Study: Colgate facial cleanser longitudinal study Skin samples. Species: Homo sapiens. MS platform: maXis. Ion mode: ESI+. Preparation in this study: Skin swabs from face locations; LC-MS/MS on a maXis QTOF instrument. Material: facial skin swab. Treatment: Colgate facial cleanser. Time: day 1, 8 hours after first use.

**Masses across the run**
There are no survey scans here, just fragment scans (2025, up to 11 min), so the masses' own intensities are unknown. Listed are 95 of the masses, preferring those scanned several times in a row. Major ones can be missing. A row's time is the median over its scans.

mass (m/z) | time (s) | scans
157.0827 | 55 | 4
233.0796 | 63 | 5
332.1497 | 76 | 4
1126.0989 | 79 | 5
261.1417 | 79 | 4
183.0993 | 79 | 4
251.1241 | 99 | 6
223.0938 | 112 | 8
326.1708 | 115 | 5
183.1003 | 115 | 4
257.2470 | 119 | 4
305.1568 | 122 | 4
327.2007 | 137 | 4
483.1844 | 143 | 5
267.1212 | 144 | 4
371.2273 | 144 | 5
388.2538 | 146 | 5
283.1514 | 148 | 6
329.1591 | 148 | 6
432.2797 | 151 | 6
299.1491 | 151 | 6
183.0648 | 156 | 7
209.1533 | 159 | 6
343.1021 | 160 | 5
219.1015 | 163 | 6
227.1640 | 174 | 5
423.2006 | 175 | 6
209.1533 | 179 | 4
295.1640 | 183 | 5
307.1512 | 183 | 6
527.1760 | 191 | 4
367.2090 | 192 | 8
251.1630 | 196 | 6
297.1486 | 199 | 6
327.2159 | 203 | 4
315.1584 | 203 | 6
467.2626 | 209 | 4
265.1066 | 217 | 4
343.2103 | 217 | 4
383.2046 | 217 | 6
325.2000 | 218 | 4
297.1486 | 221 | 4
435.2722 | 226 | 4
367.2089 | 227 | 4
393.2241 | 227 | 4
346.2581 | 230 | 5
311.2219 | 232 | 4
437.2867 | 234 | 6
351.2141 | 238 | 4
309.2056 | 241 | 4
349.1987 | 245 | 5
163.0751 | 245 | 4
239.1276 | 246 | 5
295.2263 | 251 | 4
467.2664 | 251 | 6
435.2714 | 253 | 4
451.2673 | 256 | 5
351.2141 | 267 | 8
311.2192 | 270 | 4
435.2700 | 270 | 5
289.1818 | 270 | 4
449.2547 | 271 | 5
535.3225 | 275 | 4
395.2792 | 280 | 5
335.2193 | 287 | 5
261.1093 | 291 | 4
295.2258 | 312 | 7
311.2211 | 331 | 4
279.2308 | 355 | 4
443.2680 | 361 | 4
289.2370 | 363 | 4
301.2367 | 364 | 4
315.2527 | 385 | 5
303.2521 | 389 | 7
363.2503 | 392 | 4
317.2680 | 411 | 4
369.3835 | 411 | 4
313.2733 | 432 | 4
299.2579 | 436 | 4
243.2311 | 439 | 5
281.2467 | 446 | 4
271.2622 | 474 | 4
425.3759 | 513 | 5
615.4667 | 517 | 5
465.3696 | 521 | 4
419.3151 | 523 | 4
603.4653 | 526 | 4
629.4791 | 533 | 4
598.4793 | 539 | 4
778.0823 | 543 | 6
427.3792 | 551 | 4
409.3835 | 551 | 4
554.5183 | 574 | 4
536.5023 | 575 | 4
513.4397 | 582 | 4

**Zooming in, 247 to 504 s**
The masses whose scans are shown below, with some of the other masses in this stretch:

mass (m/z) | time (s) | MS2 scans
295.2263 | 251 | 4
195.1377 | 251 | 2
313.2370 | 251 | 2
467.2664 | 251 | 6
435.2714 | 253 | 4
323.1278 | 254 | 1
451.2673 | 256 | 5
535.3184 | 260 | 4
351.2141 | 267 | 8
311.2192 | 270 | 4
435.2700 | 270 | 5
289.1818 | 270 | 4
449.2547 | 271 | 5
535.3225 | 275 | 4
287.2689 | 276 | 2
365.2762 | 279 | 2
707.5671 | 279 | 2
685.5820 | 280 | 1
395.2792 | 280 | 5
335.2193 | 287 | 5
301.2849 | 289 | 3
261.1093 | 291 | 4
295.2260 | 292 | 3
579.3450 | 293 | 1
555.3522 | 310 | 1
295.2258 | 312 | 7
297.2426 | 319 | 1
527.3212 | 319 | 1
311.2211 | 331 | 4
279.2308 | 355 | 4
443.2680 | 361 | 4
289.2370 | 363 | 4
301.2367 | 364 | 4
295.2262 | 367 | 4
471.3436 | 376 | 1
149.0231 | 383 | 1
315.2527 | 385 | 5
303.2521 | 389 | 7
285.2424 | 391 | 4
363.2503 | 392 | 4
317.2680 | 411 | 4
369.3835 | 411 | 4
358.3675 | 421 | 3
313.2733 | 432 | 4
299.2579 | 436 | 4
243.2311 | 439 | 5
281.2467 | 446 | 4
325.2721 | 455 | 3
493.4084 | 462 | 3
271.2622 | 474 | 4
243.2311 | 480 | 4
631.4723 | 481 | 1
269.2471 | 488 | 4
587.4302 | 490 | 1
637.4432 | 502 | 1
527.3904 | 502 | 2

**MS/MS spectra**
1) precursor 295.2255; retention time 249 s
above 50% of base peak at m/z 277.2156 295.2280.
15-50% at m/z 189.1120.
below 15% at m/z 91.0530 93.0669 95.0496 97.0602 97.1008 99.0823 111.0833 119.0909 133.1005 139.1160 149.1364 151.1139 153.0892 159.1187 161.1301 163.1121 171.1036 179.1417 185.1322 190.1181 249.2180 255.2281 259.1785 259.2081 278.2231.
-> Likely formula C18H30O3 ([M+H]+, ion C18H31O3+).
Peaks: m/z 295.2280 precursor; m/z 277.2156 C18H29O2+ (loss of H2O); m/z 179.1417 C12H19O+ (loss of C6H12O2); m/z 163.1121 C11H15O+ (loss of C7H16O2)

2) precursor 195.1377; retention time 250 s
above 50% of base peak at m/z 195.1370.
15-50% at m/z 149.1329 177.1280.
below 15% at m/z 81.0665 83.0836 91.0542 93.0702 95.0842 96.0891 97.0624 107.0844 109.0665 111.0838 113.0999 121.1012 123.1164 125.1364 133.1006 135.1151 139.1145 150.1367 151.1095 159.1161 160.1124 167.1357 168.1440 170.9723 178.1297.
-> Composition C12H19O2+; not identified further.
Peaks: m/z 195.1370 precursor; m/z 177.1280 C12H17O+ (loss of H2O); m/z 159.1161 C12H15+ (loss of 2 H2O); m/z 149.1329 C11H17+ (loss of CH2O2); m/z 133.1006 C10H13+ (loss of C2H6O2); m/z 123.1164 C9H15+ (loss of C3H4O2); m/z 121.1012 C9H13+ (loss of C3H6O2); m/z 107.0844 C8H11+ (loss of C4H8O2); m/z 95.0842 C7H11+ (loss of C5H8O2); m/z 93.0702 C7H9+ (loss of C5H10O2); m/z 91.0542 C7H7+ (loss of C5H12O2)

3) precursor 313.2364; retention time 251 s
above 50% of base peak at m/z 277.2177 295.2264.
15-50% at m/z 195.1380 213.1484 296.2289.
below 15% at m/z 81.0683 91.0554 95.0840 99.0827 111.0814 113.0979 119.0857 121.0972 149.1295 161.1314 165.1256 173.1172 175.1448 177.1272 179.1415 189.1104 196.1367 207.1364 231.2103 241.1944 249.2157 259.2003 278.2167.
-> Composition C18H33O4+; not identified further.
Peaks: m/z 295.2264 C18H31O3+ (loss of H2O); m/z 277.2177 C18H29O2+ (loss of 2 H2O); m/z 241.1944 C18H25+; m/z 231.2103 C17H27+; m/z 213.1484 C12H21O3+ (loss of C6H12O); m/z 195.1380 C12H19O2+ (loss of C6H14O2); m/z 189.1104 C9H17O4+ (loss of C9H16); m/z 179.1415 C12H19O+ (loss of C6H14O3); m/z 173.1172 C9H17O3+ (loss of C9H16O); m/z 161.1314 C12H17+; m/z 119.0857 C9H11+; m/z 111.0814 C7H11O+; m/z 91.0554 C7H7+

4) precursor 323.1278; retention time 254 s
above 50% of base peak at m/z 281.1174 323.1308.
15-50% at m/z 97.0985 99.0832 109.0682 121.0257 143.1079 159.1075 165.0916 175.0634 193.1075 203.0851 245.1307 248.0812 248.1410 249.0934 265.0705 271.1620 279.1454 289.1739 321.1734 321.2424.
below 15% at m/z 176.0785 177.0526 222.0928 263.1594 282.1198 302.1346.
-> Neutral losses: C2H2O to 281.1174. Formula: undetermined. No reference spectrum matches.

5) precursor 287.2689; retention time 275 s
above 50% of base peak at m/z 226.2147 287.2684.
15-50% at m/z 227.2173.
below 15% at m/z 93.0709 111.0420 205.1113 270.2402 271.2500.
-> Likely formula C16H34N2O2 ([M+H]+, ion C16H35N2O2+).
Ranked candidates for C16H34N2O2 [M+H]+: N-[2-(2-hydroxyethylamino)ethyl]dodecanamide, CCCCCCCCCCCC(=O)NCCNCCO (0.47); N-(2-aminoethyl)-N-(2-hydroxyethyl)dodecanamide, CCCCCCCCCCCC(=O)N(CCN)CCO (0.05); other (0.48)
Peaks: m/z 287.2684 precursor; m/z 270.2402 C16H32NO2+ (loss of NH3); m/z 226.2147 C14H28NO+ (loss of C2H7NO); m/z 93.0709 C7H9+

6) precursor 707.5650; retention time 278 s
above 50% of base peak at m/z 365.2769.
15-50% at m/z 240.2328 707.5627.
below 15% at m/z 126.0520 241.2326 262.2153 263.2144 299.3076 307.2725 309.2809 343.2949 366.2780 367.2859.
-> Composition C38H76N4NaO6+; not identified further.
Peaks: m/z 707.5627 precursor; m/z 240.2328 C15H30NO+

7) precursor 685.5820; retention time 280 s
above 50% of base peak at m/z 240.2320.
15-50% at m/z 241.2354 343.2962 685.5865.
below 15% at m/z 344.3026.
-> Composition C38H77N4O6+; not identified further.
Peaks: m/z 685.5865 precursor; m/z 343.2962 C19H39N2O3+; m/z 240.2320 C15H30NO+

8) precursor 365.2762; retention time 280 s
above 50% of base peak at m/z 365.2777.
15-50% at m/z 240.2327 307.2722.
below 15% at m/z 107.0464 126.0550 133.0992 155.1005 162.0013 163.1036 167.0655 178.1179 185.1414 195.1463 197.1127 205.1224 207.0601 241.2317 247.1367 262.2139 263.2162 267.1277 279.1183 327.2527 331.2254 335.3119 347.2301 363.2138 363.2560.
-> Lauramidopropyl betaine, CCCCCCCCCCCC(=O)NCCC[N+](C)(C)CC(=O)[O-] or a close isomer (C19H38N2O3, [M+Na]+).

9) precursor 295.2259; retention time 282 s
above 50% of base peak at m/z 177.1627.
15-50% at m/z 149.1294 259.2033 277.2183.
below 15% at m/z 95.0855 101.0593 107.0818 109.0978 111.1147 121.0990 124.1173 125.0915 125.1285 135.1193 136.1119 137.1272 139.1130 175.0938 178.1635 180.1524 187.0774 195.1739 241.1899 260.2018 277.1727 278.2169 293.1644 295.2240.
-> Composition C18H31O3+; not identified further.
Peaks: m/z 295.2240 precursor; m/z 259.2033 C18H27O+ (loss of 2 H2O); m/z 195.1739 C13H23O+ (loss of C5H8O2); m/z 177.1627 C13H21+ (loss of C5H10O3); m/z 101.0593 C5H9O2+ (loss of C13H22O); m/z 95.0855 C7H11+

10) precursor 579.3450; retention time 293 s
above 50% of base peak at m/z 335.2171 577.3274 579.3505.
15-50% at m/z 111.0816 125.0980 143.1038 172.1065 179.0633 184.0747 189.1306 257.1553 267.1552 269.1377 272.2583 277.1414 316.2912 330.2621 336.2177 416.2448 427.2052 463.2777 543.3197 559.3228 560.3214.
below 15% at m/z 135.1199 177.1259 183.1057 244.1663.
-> Small ions: 111.0816 C7H11O+. Formula: undetermined. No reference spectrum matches.

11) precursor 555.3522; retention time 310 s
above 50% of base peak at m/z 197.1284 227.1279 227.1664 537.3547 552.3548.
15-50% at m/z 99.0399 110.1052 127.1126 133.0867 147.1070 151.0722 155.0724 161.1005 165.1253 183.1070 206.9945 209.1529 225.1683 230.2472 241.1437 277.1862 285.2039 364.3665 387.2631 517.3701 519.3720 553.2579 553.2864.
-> Small ions: 127.1126 C8H15O+. Formula: undetermined. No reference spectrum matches.

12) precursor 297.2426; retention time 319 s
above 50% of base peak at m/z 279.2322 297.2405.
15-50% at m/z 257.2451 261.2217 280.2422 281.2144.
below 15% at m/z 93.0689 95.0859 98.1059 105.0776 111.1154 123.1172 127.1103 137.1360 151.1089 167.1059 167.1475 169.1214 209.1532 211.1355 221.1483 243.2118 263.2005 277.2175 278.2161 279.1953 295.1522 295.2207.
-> Composition C18H33O3+; not identified further.
Peaks: m/z 297.2405 precursor; m/z 279.2322 C18H31O2+ (loss of H2O); m/z 263.2005 C17H27O2+; m/z 261.2217 C18H29O+ (loss of 2 H2O); m/z 243.2118 C18H27+ (loss of 3 H2O); m/z 209.1532 C13H21O2+ (loss of C5H12O); m/z 169.1214 C10H17O2+ (loss of C8H16O); m/z 167.1059 C10H15O2+ (loss of C8H18O); m/z 127.1103 C8H15O+ (loss of C10H18O2); m/z 123.1172 C9H15+ (loss of C9H18O3); m/z 111.1154 C8H15+ (loss of C10H18O3); m/z 95.0859 C7H11+; m/z 93.0689 C7H9+

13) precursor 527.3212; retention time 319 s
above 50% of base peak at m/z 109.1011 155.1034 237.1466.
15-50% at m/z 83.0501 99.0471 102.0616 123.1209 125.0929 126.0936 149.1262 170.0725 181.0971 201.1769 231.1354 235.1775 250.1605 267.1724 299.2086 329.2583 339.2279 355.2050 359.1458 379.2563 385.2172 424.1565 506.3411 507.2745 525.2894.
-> Small ions: 109.1011 C8H13+, 83.0501 C5H7O+. Formula: undetermined. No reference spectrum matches.

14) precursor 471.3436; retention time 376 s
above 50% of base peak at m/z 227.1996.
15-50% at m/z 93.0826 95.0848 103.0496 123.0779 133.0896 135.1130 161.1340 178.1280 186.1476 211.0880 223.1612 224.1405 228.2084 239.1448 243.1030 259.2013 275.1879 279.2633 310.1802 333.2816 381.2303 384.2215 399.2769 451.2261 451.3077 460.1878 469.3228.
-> Tentative composition C28H48NaO4+. Another ion of the same compound would help confirm this. Much of the strong signal is not assigned to this ion.

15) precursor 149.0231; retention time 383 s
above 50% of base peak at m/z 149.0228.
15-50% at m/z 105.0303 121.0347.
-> Tentative composition C8H5O3+. This scan alone may not settle the call.

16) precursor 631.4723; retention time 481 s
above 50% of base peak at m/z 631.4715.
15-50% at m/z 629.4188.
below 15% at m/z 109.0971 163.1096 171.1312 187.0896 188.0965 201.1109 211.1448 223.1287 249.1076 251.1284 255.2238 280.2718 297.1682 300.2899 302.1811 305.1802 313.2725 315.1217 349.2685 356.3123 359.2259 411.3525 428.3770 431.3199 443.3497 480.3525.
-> Formula: undetermined. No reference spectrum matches.

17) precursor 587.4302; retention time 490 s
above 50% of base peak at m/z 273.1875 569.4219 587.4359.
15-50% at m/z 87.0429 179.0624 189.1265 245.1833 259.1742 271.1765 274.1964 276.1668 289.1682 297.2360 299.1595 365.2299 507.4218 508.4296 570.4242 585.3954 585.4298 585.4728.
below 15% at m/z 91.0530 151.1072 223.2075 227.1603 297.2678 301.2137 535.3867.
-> Neutral losses: H2O to 569.4219. Small ions: 87.0429 C4H7O2+. Formula: undetermined. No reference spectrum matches.

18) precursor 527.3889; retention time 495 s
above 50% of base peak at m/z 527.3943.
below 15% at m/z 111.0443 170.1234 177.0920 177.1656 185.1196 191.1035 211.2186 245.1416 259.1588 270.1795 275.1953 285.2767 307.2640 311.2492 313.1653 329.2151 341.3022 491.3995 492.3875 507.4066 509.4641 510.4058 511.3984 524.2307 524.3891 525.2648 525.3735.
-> Formula: undetermined. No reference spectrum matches.

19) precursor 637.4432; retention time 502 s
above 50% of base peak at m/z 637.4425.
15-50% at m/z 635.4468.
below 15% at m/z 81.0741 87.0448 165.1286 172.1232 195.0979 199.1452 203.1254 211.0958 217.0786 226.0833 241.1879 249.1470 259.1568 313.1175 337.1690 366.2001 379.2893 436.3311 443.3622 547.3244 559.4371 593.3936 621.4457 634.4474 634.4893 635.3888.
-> Small ions: 165.1286 C11H17O+, 87.0448 C4H7O2+. Formula: undetermined. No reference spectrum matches.

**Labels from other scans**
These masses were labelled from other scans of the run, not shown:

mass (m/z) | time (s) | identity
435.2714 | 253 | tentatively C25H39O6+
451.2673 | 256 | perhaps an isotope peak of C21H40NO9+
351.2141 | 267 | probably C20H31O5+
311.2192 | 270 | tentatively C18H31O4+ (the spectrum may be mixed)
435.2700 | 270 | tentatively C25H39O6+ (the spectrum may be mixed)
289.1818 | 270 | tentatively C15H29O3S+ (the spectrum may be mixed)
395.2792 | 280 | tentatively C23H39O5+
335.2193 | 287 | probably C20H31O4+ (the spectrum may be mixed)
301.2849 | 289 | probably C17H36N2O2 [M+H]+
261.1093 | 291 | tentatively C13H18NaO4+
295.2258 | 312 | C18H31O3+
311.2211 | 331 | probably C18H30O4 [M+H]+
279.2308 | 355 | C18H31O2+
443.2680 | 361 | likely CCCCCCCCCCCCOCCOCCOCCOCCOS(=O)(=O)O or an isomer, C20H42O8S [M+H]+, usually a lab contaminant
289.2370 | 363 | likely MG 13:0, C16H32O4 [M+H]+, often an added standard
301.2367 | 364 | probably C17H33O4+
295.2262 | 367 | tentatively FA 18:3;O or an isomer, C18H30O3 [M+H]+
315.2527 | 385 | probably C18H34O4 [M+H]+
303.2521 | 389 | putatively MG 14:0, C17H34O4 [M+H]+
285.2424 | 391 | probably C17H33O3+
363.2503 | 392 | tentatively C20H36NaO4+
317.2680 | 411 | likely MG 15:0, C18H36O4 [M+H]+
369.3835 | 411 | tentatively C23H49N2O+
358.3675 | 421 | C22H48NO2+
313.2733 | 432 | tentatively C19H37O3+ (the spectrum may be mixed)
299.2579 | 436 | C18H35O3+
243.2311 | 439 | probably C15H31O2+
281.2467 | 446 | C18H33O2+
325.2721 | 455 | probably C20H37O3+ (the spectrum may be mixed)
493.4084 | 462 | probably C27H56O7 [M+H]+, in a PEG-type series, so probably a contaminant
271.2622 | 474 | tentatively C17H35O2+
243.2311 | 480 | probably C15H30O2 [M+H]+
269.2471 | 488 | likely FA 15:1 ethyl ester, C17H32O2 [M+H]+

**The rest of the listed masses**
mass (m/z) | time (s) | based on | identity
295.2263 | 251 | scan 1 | probably C18H30O3 [M+H]+
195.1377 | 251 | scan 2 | C12H19O2+
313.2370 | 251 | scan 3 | C18H33O4+
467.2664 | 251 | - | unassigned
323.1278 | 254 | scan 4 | unassigned
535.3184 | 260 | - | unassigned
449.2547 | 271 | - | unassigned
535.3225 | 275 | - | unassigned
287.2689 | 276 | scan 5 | probably C16H34N2O2 [M+H]+
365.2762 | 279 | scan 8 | likely Lauramidopropyl betaine or an isomer, C19H38N2O3 [M+Na]+, usually a lab contaminant
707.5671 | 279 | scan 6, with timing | probably [2M+Na]+ of the molecule that gives 365.2762 (likely Lauramidopropyl betaine or an isomer), usually a lab contaminant
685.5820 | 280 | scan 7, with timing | probably [2M+H]+ of the molecule that gives 365.2762 (likely Lauramidopropyl betaine or an isomer), usually a lab contaminant
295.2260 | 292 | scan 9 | C18H31O3+
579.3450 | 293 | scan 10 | unassigned
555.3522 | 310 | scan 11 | unassigned
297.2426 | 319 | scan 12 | C18H33O3+
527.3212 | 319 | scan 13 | unassigned
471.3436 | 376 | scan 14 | tentatively C28H48NaO4+ (the spectrum may be mixed)
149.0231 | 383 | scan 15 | tentatively C8H5O3+
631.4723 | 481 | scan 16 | unassigned
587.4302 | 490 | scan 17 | unassigned
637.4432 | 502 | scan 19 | unassigned
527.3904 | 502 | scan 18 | unassigned

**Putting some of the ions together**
- At 279 s, 3 masses probably come from one molecule, likely Lauramidopropyl betaine or an isomer (C19H38N2O3), usually a lab contaminant: 365.2762 [M+Na]+, 685.5820 [2M+H]+ and 707.5671 [2M+Na]+.